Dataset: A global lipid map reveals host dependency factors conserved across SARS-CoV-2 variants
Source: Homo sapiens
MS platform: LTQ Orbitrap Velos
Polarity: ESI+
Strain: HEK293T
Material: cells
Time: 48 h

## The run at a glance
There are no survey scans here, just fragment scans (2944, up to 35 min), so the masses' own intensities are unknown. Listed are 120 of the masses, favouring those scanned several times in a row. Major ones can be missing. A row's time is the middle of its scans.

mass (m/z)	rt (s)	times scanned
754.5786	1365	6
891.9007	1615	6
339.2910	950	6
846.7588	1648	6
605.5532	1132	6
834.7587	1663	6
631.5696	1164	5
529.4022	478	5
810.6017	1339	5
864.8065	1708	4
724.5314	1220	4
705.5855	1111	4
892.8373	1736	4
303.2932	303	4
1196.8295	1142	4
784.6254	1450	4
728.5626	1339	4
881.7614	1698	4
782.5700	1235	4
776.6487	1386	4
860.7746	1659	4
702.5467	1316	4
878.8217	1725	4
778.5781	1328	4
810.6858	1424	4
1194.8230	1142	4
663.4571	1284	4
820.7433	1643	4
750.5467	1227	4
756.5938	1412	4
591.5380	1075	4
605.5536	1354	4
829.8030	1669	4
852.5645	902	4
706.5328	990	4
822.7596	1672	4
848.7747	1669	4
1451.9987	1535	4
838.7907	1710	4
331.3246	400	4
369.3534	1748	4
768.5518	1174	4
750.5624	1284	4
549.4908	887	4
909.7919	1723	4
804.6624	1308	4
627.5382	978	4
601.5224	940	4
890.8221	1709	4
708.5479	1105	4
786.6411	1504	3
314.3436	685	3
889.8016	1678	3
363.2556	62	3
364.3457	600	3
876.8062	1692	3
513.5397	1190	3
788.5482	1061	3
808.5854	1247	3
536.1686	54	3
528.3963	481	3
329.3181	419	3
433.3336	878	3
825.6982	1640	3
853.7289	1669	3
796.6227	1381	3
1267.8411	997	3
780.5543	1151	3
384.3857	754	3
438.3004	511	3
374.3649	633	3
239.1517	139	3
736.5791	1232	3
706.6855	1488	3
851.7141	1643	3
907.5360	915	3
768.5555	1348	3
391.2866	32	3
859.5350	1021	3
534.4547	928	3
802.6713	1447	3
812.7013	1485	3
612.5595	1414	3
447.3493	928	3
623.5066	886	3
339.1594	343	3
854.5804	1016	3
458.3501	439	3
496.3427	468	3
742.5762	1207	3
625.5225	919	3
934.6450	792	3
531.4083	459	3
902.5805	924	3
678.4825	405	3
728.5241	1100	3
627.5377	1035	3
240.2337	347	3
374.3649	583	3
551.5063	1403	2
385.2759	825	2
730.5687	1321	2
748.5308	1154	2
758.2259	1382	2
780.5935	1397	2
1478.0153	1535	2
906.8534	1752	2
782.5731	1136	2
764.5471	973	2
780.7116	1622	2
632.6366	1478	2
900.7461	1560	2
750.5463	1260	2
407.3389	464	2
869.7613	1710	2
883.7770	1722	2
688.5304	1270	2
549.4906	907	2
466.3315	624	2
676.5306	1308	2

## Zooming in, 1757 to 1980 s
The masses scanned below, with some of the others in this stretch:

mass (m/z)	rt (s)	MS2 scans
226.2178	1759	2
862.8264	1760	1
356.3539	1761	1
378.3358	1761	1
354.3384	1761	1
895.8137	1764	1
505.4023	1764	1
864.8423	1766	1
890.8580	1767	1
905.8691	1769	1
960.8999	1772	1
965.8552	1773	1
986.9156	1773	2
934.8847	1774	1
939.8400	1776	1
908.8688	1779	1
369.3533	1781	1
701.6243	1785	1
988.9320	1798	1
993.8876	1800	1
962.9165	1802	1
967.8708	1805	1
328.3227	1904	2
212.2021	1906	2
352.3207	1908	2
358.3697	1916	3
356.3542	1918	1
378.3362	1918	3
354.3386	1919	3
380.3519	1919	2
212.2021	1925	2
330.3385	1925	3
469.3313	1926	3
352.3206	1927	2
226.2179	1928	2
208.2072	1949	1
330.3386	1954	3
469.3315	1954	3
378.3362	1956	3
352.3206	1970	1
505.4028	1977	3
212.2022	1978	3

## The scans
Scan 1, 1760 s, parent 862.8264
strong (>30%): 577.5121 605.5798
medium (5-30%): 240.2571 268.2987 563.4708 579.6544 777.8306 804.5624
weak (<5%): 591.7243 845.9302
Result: Best ion formula, uncertain: C55H108NO5+.

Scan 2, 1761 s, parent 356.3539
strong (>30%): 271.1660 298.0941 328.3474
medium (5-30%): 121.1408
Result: Composition C22H46NO2+; not identified further. Much of the strong signal is not assigned to this ion.

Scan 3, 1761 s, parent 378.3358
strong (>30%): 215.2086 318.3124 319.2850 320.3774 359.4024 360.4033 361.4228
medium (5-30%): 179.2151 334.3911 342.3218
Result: Best ion formula, uncertain: C22H45NNaO2+. Another ion of the same compound would help confirm this. Much of the strong signal is not assigned to this ion.

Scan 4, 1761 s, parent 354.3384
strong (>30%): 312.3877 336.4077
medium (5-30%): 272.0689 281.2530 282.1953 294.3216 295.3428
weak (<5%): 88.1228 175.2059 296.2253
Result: Best ion formula, uncertain: C22H44NO2+. This scan alone may not settle the call. Much of the strong signal is not assigned to this ion.

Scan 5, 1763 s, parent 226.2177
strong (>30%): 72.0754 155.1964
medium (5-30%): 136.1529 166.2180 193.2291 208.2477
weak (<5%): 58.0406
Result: Best ion formula, uncertain: C14H28NO+. This scan alone may not settle the call. Much of the strong signal is not assigned to this ion.

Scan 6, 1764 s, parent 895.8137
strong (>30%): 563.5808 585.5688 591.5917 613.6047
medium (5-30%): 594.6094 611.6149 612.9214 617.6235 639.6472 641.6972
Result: Best ion formula, uncertain: C57H108NaO5+. Another ion of the same compound would help confirm this.

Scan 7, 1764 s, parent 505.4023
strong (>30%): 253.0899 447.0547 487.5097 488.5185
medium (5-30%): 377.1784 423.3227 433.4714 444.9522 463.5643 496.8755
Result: Best ion formula, uncertain: C30H53N2O4+. This scan alone may not settle the call. Much of the strong signal is not assigned to this ion.

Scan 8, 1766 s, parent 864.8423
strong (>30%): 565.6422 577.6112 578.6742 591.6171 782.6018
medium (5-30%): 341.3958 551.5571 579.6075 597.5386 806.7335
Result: Best ion formula, uncertain: C55H110NO5+.

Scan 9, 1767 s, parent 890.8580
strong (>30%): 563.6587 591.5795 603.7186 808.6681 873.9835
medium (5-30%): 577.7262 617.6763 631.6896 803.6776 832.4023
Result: Best ion formula, uncertain: C57H112NO5+.

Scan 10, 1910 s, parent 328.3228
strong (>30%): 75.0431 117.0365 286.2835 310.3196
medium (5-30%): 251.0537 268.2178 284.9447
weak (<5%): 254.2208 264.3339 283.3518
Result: Best ion formula, uncertain: C20H42NO2+. Much of the strong signal is not assigned to this ion.

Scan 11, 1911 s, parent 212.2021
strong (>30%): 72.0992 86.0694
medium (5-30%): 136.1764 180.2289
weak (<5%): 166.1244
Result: Best ion formula, uncertain: C13H26NO+. Much of the strong signal is not assigned to this ion.

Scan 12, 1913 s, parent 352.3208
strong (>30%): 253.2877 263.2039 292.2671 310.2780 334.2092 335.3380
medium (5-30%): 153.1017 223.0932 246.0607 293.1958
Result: Best ion formula, uncertain: C20H43NNaO2+. Another ion of the same compound would help confirm this. Much of the strong signal is not assigned to this ion.

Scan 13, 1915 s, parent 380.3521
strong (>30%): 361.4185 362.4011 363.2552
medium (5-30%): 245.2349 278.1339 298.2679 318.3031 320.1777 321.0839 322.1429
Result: Composition C22H47NNaO2+; not identified further. Another ion of the same compound would help confirm this. Much of the strong signal is not assigned to this ion.

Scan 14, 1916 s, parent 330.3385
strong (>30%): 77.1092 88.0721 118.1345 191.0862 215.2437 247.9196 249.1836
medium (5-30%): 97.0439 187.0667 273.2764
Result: Best ion formula, uncertain: C20H44NO2+. Much of the strong signal is not assigned to this ion.

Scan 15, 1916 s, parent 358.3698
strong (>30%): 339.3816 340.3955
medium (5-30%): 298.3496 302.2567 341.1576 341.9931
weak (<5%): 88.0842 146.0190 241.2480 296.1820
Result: Composition C22H48NO2+; not identified further. Much of the strong signal is not assigned to this ion.

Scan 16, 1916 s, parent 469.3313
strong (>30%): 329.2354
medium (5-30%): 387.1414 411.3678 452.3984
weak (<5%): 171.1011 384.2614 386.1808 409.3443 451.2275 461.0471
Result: Best ion formula, uncertain: C28H46NaO4+. This scan alone may not settle the call. Much of the strong signal is not assigned to this ion.

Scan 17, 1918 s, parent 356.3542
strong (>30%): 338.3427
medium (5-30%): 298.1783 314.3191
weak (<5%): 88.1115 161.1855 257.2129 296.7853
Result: Likely formula C22H45NO2 ([M+H]+, ion C22H46NO2+). (p = 0.82).
Fragment ions: 338.3427: C22H44NO+ (H2O lost)

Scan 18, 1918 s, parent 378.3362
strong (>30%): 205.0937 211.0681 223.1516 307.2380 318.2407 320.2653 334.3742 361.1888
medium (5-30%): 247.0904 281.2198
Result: Composition C22H45NNaO2+; not identified further. Another ion of the same compound would help confirm this. Much of the strong signal is not assigned to this ion.

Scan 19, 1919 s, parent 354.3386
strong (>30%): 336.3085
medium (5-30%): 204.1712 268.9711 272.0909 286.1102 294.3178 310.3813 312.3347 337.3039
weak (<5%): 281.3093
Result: Best ion formula, uncertain: C22H44NO2+. Much of the strong signal is not assigned to this ion.

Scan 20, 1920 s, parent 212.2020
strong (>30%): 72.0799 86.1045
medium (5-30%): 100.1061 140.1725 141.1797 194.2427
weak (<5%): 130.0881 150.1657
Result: Best ion formula, uncertain: C13H26NO+. Much of the strong signal is not assigned to this ion.

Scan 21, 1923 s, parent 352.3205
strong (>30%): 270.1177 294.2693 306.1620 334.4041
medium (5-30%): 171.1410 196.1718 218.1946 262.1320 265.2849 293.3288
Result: Composition C20H43NNaO2+; not identified further. Another ion of the same compound would help confirm this. Much of the strong signal is not assigned to this ion.

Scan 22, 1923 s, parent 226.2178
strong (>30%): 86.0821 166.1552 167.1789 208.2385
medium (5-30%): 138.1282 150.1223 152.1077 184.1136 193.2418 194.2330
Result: Composition C14H28NO+; not identified further. This scan alone may not settle the call. Much of the strong signal is not assigned to this ion.

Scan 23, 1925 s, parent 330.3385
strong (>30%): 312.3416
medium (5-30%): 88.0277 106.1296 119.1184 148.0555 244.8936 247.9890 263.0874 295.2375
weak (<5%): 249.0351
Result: Best ion formula, uncertain: C20H44NO2+. Much of the strong signal is not assigned to this ion.

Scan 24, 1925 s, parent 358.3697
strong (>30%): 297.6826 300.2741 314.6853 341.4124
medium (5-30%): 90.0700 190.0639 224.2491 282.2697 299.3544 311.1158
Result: Best ion formula, uncertain: C22H48NO2+. Much of the strong signal is not assigned to this ion.

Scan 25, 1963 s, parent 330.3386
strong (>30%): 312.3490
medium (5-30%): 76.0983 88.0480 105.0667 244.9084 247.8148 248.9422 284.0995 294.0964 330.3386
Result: Best ion formula, uncertain: C20H44NO2+. This scan alone may not settle the call. Much of the strong signal is not assigned to this ion.

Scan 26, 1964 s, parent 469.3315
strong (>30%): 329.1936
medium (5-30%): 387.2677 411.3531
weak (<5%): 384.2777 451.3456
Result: Best ion formula, uncertain: C28H46NaO4+. This scan alone may not settle the call. Much of the strong signal is not assigned to this ion.

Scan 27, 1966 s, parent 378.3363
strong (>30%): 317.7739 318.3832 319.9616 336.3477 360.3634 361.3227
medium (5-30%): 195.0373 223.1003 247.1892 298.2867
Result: Best ion formula, uncertain: C22H45NNaO2+. Another ion of the same compound would help confirm this. Much of the strong signal is not assigned to this ion.

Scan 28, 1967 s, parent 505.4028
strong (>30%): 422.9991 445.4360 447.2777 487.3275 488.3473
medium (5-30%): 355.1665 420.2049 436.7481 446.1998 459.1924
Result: Best ion formula, uncertain: C30H53N2O4+. This scan alone may not settle the call. Much of the strong signal is not assigned to this ion.

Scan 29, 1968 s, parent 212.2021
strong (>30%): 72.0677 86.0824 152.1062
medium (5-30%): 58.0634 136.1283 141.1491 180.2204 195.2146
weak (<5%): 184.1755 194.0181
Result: Best ion formula, uncertain: C13H26NO+. This scan alone may not settle the call. Much of the strong signal is not assigned to this ion.

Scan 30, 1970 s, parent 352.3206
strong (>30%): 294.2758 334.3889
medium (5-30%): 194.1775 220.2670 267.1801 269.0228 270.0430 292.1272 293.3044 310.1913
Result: Composition C20H43NNaO2+; not identified further. Another ion of the same compound would help confirm this. Much of the strong signal is not assigned to this ion.

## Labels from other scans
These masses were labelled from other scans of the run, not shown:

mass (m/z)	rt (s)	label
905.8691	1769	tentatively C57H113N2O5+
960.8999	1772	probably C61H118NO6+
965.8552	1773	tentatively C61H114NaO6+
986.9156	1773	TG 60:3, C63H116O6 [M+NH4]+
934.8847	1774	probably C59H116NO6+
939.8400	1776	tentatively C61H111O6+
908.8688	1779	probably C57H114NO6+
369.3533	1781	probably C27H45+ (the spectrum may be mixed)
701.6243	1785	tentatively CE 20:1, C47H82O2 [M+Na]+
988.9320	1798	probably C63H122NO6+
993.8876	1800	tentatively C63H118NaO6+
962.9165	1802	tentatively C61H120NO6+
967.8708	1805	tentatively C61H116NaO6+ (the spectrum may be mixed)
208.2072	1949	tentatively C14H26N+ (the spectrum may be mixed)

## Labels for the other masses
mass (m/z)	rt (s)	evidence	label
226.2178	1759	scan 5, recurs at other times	tentatively C14H28NO+ (the spectrum may be mixed) (perhaps background, or a peak's tail)
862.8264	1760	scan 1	tentatively C55H108NO5+
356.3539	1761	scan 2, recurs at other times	probably C22H46NO2+ (the spectrum may be mixed) (perhaps background, or a peak's tail)
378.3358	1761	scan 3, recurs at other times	tentatively C22H45NNaO2+ (the spectrum may be mixed) (perhaps background, or a peak's tail)
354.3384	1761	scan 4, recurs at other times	tentatively C22H44NO2+ (the spectrum may be mixed) (perhaps background, or a peak's tail)
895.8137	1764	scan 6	tentatively C57H108NaO5+
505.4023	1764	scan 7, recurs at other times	tentatively C30H53N2O4+ (the spectrum may be mixed) (perhaps background, or a peak's tail)
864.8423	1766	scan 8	tentatively C55H110NO5+
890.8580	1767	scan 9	tentatively C57H112NO5+
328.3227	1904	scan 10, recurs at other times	tentatively C20H42NO2+ (the spectrum may be mixed) (perhaps background, or a peak's tail)
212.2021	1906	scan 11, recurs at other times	tentatively C13H26NO+ (the spectrum may be mixed) (perhaps background, or a peak's tail)
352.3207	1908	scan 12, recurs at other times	tentatively C20H43NNaO2+ (the spectrum may be mixed) (perhaps background, or a peak's tail)
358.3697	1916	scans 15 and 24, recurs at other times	probably C22H48NO2+ (the spectrum may be mixed) (perhaps background, or a peak's tail)
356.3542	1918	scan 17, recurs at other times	probably C22H45NO2 [M+H]+ (perhaps background, or a peak's tail)
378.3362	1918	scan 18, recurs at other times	probably C22H45NNaO2+ (the spectrum may be mixed) (perhaps background, or a peak's tail)
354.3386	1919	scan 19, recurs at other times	tentatively C22H44NO2+ (the spectrum may be mixed) (perhaps background, or a peak's tail)
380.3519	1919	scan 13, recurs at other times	probably C22H47NNaO2+ (the spectrum may be mixed) (perhaps background, or a peak's tail)
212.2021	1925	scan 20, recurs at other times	tentatively C13H26NO+ (the spectrum may be mixed) (perhaps background, or a peak's tail)
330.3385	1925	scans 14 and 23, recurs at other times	tentatively C20H44NO2+ (the spectrum may be mixed) (perhaps background, or a peak's tail)
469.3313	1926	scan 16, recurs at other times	tentatively C28H46NaO4+ (the spectrum may be mixed) (perhaps background, or a peak's tail)
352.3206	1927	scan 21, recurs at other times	probably C20H43NNaO2+ (the spectrum may be mixed) (perhaps background, or a peak's tail)
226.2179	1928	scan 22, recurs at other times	probably C14H28NO+ (the spectrum may be mixed) (perhaps background, or a peak's tail)
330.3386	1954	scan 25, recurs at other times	tentatively C20H44NO2+ (the spectrum may be mixed) (perhaps background, or a peak's tail)
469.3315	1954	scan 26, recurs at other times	tentatively C28H46NaO4+ (the spectrum may be mixed) (perhaps background, or a peak's tail)
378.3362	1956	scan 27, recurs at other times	tentatively C22H45NNaO2+ (the spectrum may be mixed) (perhaps background, or a peak's tail)
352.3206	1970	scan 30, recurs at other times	probably C20H43NNaO2+ (the spectrum may be mixed) (perhaps background, or a peak's tail)
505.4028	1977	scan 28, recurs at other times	tentatively C30H53N2O4+ (the spectrum may be mixed) (perhaps background, or a peak's tail)
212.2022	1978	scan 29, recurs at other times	tentatively C13H26NO+ (the spectrum may be mixed) (perhaps background, or a peak's tail)